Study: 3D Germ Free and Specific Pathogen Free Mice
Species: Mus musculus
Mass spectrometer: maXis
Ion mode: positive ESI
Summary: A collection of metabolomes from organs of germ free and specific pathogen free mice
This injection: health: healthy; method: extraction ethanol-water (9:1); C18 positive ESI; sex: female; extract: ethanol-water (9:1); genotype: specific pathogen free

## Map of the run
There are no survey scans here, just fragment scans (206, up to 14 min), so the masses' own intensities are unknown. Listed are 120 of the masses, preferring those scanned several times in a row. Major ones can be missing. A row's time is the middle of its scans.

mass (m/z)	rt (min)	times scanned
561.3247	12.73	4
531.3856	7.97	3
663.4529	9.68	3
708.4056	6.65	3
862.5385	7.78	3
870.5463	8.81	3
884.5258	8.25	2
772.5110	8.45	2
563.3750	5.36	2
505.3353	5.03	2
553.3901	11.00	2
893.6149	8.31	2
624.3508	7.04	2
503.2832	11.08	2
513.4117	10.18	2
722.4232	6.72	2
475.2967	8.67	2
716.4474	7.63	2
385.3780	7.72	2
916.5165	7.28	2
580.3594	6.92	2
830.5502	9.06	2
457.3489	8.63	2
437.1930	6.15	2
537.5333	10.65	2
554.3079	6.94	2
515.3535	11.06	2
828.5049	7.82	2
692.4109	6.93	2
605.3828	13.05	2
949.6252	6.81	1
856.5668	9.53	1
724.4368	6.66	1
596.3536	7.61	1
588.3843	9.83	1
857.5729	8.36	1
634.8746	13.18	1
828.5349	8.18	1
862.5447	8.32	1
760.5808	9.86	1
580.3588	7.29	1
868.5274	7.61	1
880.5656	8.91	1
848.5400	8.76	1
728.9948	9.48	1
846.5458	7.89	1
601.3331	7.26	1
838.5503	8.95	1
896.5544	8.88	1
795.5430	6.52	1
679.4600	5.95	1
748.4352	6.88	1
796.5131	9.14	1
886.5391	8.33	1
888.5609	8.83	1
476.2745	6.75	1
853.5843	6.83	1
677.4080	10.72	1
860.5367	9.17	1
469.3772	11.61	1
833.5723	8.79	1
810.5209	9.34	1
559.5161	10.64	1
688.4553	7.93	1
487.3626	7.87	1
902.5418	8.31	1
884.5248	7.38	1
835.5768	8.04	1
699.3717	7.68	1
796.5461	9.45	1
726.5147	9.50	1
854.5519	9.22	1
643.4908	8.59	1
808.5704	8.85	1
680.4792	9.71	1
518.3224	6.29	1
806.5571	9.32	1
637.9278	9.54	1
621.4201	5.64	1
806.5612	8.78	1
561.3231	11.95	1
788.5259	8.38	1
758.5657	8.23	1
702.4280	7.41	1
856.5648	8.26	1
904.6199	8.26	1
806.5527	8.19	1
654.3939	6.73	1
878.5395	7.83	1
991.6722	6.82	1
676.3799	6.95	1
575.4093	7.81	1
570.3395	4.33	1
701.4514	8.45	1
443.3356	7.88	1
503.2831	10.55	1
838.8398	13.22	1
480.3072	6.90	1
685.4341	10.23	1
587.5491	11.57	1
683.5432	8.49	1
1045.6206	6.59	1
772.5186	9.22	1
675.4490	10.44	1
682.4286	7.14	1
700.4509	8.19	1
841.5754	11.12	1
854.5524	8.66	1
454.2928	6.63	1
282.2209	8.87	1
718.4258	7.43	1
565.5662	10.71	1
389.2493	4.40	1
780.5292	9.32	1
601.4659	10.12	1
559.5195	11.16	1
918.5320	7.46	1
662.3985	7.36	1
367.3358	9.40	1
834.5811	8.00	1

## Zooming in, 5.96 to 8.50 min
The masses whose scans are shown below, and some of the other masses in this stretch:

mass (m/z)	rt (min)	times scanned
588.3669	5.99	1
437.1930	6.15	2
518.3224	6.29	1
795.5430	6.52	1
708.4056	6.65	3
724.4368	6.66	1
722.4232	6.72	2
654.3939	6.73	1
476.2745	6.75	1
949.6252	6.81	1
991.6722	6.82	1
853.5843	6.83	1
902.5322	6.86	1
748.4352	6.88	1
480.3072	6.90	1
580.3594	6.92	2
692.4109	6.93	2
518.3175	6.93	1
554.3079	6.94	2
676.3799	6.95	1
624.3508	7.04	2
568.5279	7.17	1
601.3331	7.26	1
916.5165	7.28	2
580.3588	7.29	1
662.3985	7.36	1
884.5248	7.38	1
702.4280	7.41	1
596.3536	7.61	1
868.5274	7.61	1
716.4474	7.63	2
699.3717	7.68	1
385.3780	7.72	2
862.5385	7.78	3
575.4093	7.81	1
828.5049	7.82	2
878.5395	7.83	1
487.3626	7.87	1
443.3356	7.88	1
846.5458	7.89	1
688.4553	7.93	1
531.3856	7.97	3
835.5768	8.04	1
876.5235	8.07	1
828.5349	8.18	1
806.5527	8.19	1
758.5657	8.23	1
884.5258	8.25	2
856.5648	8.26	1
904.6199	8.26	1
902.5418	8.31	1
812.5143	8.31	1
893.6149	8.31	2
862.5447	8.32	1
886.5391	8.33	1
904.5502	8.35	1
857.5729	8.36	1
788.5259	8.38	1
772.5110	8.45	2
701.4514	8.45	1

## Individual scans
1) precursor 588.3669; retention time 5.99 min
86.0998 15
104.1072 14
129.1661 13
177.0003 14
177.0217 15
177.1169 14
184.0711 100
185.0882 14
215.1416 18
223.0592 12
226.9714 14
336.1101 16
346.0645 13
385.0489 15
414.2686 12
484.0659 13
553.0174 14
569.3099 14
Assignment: Ion formula probably C30H55NO8P+. This scan alone may not settle the call. Much of the strong signal is not assigned to this ion.

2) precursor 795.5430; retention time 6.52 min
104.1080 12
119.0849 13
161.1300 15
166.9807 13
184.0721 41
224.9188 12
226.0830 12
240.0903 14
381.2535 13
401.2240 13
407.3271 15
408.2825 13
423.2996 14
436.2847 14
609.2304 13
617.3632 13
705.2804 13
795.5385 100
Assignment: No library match. No formula scored well. Small ions: 119.0849 C9H11+.

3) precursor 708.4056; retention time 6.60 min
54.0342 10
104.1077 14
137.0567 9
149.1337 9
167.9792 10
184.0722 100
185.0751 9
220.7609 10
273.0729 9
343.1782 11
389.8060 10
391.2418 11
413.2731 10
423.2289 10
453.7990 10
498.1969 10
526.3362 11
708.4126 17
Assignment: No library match. No formula scored well. Small ions: 104.1077 C5H14NO+, 54.0342 C3H4N+.

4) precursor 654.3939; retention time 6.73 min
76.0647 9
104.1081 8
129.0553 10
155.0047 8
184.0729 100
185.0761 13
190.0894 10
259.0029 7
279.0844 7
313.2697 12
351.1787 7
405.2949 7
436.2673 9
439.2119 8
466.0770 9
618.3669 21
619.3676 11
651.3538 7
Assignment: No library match. No formula scored well. Small ions: 129.0553 C6H9O3+.

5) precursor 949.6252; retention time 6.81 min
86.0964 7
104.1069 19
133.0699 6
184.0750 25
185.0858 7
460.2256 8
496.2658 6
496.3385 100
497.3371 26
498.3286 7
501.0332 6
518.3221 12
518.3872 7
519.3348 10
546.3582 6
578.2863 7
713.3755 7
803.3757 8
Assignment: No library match. No formula scored well. Small ions: 104.1069 C5H14NO+, 86.0964 C5H12N+.

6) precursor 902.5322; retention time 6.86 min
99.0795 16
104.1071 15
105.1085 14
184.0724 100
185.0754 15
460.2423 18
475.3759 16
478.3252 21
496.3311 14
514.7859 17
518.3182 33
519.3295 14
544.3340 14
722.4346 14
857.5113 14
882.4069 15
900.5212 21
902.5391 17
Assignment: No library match. No formula scored well. Precursor loses CH3NO to 857.5113. Small ions: 104.1071 C5H14NO+.

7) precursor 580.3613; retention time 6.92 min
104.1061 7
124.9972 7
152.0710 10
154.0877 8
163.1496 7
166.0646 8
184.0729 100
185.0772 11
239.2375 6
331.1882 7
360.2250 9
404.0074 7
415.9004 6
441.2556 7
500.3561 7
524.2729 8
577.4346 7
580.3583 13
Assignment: Ion formula probably C28H55NO9P+. Confidence 0.83. Likely class: Glycerophospholipids.
Annotated peaks:
104.1061: C5H14NO+
152.0710: C8H10NO2+
166.0646: C12H8N+
239.2375: C16H31O+
331.1882: C13H32O7P+
580.3583: precursor

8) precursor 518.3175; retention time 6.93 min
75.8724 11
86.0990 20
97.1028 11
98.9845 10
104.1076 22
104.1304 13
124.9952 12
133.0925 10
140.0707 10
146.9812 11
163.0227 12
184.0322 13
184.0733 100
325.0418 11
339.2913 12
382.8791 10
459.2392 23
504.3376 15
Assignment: Ion formula probably C24H50NNaO7P+. This scan alone may not settle the call.

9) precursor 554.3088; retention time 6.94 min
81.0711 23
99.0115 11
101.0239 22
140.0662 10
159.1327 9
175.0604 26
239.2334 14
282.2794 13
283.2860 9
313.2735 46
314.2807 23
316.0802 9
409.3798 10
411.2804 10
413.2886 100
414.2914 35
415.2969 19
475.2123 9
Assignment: Tentatively the lipid PE 20:1;O2 (C25H48NO10P, [M+H]+). Confidence 0.58.
Annotated peaks:
101.0239: C4H5O3+
175.0604: C7H11O5+
282.2794: C18H36NO+
313.2735: C19H37O3+
316.0802: C9H19NO9P+
413.2886: C23H41O6+
415.2969: C23H44O4P+

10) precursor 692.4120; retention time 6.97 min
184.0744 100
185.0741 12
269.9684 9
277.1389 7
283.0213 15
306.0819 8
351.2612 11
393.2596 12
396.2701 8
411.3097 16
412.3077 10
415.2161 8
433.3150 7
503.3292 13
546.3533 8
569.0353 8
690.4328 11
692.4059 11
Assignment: Probably PC 26:3;O3, C34H62NO11P, as [M+H]+. This scan alone may not settle the call. Confidence 0.74.
Annotated peaks:
283.0213: C8H12O9P+
411.3097: C24H43O5+
412.3077: C23H42NO5+
433.3150: C23H45O7+
546.3533: C28H53NO7P+
692.4059: precursor

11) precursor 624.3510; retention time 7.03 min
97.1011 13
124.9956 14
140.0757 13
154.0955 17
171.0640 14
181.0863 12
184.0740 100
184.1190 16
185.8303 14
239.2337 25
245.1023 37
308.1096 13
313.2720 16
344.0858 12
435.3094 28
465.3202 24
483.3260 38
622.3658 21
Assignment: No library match. No formula scored well. Small ions: 97.1011 C7H13+.

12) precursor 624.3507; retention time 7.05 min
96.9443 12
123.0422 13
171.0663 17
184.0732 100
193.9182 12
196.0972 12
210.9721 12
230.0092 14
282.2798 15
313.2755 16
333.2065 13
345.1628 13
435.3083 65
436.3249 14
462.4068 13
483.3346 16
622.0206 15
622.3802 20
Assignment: Ion formula probably C29H55NO11P+. Confidence 0.58.
Annotated peaks:
196.0972: C10H14NO3+
282.2798: C18H36NO+
313.2755: C19H37O3+
333.2065: C20H29O4+
435.3083: C26H43O5+
436.3249: C22H46NO7+
483.3346: C27H47O7+

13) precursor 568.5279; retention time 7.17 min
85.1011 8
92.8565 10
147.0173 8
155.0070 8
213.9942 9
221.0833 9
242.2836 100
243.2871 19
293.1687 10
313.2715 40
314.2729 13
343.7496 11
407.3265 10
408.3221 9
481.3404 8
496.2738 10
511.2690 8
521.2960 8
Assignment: Ion formula probably C35H70NO4+.

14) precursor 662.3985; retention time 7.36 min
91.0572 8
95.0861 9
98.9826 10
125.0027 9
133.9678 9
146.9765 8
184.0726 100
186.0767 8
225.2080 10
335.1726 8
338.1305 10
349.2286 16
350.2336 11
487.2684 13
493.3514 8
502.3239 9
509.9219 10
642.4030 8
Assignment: Ion formula probably C33H61NO10P+. This scan alone may not settle the call. Confidence 0.68.
Annotated peaks:
95.0861: C7H11+
350.2336: C20H32NO4+
487.2684: C21H44O10P+
493.3514: C29H49O6+

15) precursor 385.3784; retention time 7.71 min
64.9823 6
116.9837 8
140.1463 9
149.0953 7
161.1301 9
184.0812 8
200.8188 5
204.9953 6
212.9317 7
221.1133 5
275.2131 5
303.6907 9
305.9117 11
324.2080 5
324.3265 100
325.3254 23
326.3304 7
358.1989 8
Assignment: Ion formula probably C23H49N2O2+. Confidence 0.58.
Annotated peaks:
149.0953: C10H13O+
324.3265: C21H42NO+
Ranked candidates for C23H48N2O2 [M+H]+:
N,N-dimethyl-3-(octadecanoylamino)propan-1-amine oxide, CCCCCCCCCCCCCCCCCC(=O)NCCC[N+](C)(C)[O-], p=0.16
other, p=0.84

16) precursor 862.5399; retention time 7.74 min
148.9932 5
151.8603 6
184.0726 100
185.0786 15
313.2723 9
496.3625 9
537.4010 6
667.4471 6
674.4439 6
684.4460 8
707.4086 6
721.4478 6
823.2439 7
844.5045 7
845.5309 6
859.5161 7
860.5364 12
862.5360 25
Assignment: Ion formula probably C49H78NNaO8P+. This ion alone may not settle the call. Confidence 0.68.
Annotated peaks:
313.2723: C19H37O3+
862.5360: precursor

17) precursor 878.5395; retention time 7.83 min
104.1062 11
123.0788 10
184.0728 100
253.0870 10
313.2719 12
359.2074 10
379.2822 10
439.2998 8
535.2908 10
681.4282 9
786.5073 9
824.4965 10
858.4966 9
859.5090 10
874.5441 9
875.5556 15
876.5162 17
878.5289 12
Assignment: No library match. No formula scored well. Small ions: 104.1062 C5H14NO+.

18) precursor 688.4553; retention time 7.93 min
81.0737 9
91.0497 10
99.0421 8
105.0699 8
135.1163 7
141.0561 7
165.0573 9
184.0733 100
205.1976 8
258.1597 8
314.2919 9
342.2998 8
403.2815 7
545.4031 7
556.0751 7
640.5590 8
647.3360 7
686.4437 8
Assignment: Probably PS 30:1, C36H68NO10P, as [M+H-H2O]+. Confidence 0.75.
Annotated peaks:
105.0699: C8H9+
135.1163: C10H15+
342.2998: C20H40NO3+

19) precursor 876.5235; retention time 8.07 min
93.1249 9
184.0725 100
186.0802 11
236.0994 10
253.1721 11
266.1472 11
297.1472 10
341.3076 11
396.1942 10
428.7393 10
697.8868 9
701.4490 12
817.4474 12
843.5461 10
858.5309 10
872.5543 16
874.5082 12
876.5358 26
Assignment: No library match. No formula scored well. Precursor loses C3H9N to 817.4474.

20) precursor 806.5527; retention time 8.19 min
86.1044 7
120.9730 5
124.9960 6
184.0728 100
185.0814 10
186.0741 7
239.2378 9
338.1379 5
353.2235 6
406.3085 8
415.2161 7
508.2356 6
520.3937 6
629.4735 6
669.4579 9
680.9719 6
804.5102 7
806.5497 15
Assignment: Ion formula probably C42H81NO11P+. Confidence 0.84. Likely class: Glycerophospholipids.
Annotated peaks:
185.0814: C9H13O4+
239.2378: C16H31O+
353.2235: C20H34O3P+
629.4735: C32H70O9P+
806.5497: precursor

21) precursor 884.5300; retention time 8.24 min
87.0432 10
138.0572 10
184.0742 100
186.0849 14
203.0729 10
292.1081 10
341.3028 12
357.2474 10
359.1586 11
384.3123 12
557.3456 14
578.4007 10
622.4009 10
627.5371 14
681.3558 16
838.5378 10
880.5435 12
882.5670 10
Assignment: Ion formula probably C44H80NNaO13P+. This ion alone may not settle the call. Confidence 0.66.
Annotated peaks:
87.0432: C4H7O2+
203.0729: C15H9N+•
359.1586: C15H29NaO6P+
384.3123: C22H42NO4+
578.4007: C31H57NNaO7+
622.4009: C35H59O7P+•
627.5371: C41H71O4+
681.3558: C30H59NaO13P+

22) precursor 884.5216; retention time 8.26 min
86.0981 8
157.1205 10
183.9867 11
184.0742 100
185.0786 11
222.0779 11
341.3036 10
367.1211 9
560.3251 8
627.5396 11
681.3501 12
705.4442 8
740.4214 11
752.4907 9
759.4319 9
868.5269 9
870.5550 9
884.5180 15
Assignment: Ion formula probably C44H80NNaO13P+. This ion alone may not settle the call. Confidence 0.67.
Annotated peaks:
341.3036: C21H41O3+
884.5180: precursor

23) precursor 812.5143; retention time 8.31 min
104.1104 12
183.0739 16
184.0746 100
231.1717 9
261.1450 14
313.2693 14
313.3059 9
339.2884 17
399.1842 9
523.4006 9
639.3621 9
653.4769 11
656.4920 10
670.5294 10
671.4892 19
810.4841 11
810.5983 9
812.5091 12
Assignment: Ion formula probably C45H76NNaO8P+. This ion alone may not settle the call. Confidence 0.53.
Annotated peaks:
231.1717: C14H24NaO+
261.1450: C14H22NaO3+

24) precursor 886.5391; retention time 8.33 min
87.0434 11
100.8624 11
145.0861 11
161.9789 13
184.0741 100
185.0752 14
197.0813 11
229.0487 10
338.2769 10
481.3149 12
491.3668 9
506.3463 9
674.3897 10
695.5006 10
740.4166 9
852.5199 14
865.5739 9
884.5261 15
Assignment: Ion formula probably C46H81NO13P+. This scan alone may not settle the call. Confidence 0.70.
Annotated peaks:
87.0434: C4H7O2+
145.0861: C7H13O3+
161.9789: C4H2O7+•
197.0813: C10H13O4+
229.0487: C13H9O4+
481.3149: C27H45O7+
491.3668: C30H52O3P+
506.3463: C29H48NO6+
674.3897: C30H61NO13P+
695.5006: C40H72O7P+
740.4166: C38H63NO11P+
852.5199: C46H77O12P+•

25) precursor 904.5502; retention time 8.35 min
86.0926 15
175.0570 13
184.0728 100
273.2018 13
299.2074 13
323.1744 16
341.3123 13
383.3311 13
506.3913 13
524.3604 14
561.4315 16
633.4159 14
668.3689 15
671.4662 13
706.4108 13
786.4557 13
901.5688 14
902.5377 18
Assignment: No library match. No formula scored well.

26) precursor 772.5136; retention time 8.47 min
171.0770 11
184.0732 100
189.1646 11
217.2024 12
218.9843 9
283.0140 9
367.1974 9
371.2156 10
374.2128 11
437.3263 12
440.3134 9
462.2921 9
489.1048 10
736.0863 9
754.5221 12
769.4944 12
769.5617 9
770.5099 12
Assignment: Tentatively the lipid PS 35:3 (C41H74NO10P, [M+H]+). Confidence 0.58.
Annotated peaks:
189.1646: C14H21+
283.0140: C15H8O4P+
374.2128: C25H28NO2+
437.3263: C26H45O5+
440.3134: C21H47NO6P+

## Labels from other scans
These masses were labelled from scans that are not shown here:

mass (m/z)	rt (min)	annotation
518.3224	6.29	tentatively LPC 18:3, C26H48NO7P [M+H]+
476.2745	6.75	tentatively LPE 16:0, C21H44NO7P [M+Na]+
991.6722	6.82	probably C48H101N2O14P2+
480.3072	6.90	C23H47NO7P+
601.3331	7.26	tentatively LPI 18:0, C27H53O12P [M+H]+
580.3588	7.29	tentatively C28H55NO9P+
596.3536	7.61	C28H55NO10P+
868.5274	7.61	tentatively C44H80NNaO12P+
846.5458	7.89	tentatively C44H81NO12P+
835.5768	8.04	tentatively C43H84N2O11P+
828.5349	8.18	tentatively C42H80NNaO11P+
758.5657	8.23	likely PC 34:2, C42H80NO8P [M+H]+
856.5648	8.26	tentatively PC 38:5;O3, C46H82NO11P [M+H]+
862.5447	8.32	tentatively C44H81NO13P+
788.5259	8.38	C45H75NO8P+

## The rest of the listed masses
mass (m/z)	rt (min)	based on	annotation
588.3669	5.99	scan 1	tentatively C30H55NO8P+ (the spectrum may be mixed)
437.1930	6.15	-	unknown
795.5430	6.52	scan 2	unknown
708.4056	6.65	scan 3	unknown
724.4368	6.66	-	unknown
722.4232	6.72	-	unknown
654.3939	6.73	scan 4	unknown
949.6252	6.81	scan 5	unknown
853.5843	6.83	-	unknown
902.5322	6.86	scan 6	unknown
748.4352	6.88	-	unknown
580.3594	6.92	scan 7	tentatively C28H55NO9P+
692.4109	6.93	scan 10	likely PC 26:3;O3, C34H62NO11P [M+H]+
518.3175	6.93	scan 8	tentatively C24H50NNaO7P+
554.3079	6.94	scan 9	tentatively PE 20:1;O2, C25H48NO10P [M+H]+
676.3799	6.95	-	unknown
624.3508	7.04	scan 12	tentatively C29H55NO11P+
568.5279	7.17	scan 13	tentatively C35H70NO4+
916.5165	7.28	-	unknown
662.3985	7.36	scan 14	tentatively C33H61NO10P+
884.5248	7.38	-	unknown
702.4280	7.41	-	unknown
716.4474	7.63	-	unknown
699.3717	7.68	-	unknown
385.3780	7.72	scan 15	tentatively C23H49N2O2+
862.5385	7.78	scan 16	tentatively C49H78NNaO8P+
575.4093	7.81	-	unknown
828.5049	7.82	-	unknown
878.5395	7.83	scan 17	unknown
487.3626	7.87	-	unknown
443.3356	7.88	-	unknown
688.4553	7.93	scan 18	likely PS 30:1, C36H68NO10P [M+H-H2O]+
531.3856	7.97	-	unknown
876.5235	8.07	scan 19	unknown
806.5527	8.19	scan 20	tentatively C42H81NO11P+
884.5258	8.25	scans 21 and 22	tentatively C44H80NNaO13P+
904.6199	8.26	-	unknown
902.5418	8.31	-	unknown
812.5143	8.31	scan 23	tentatively C45H76NNaO8P+
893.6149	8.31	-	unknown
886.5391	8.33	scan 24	tentatively C46H81NO13P+
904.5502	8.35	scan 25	unknown
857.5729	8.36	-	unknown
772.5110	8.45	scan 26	tentatively PS 35:3, C41H74NO10P [M+H]+
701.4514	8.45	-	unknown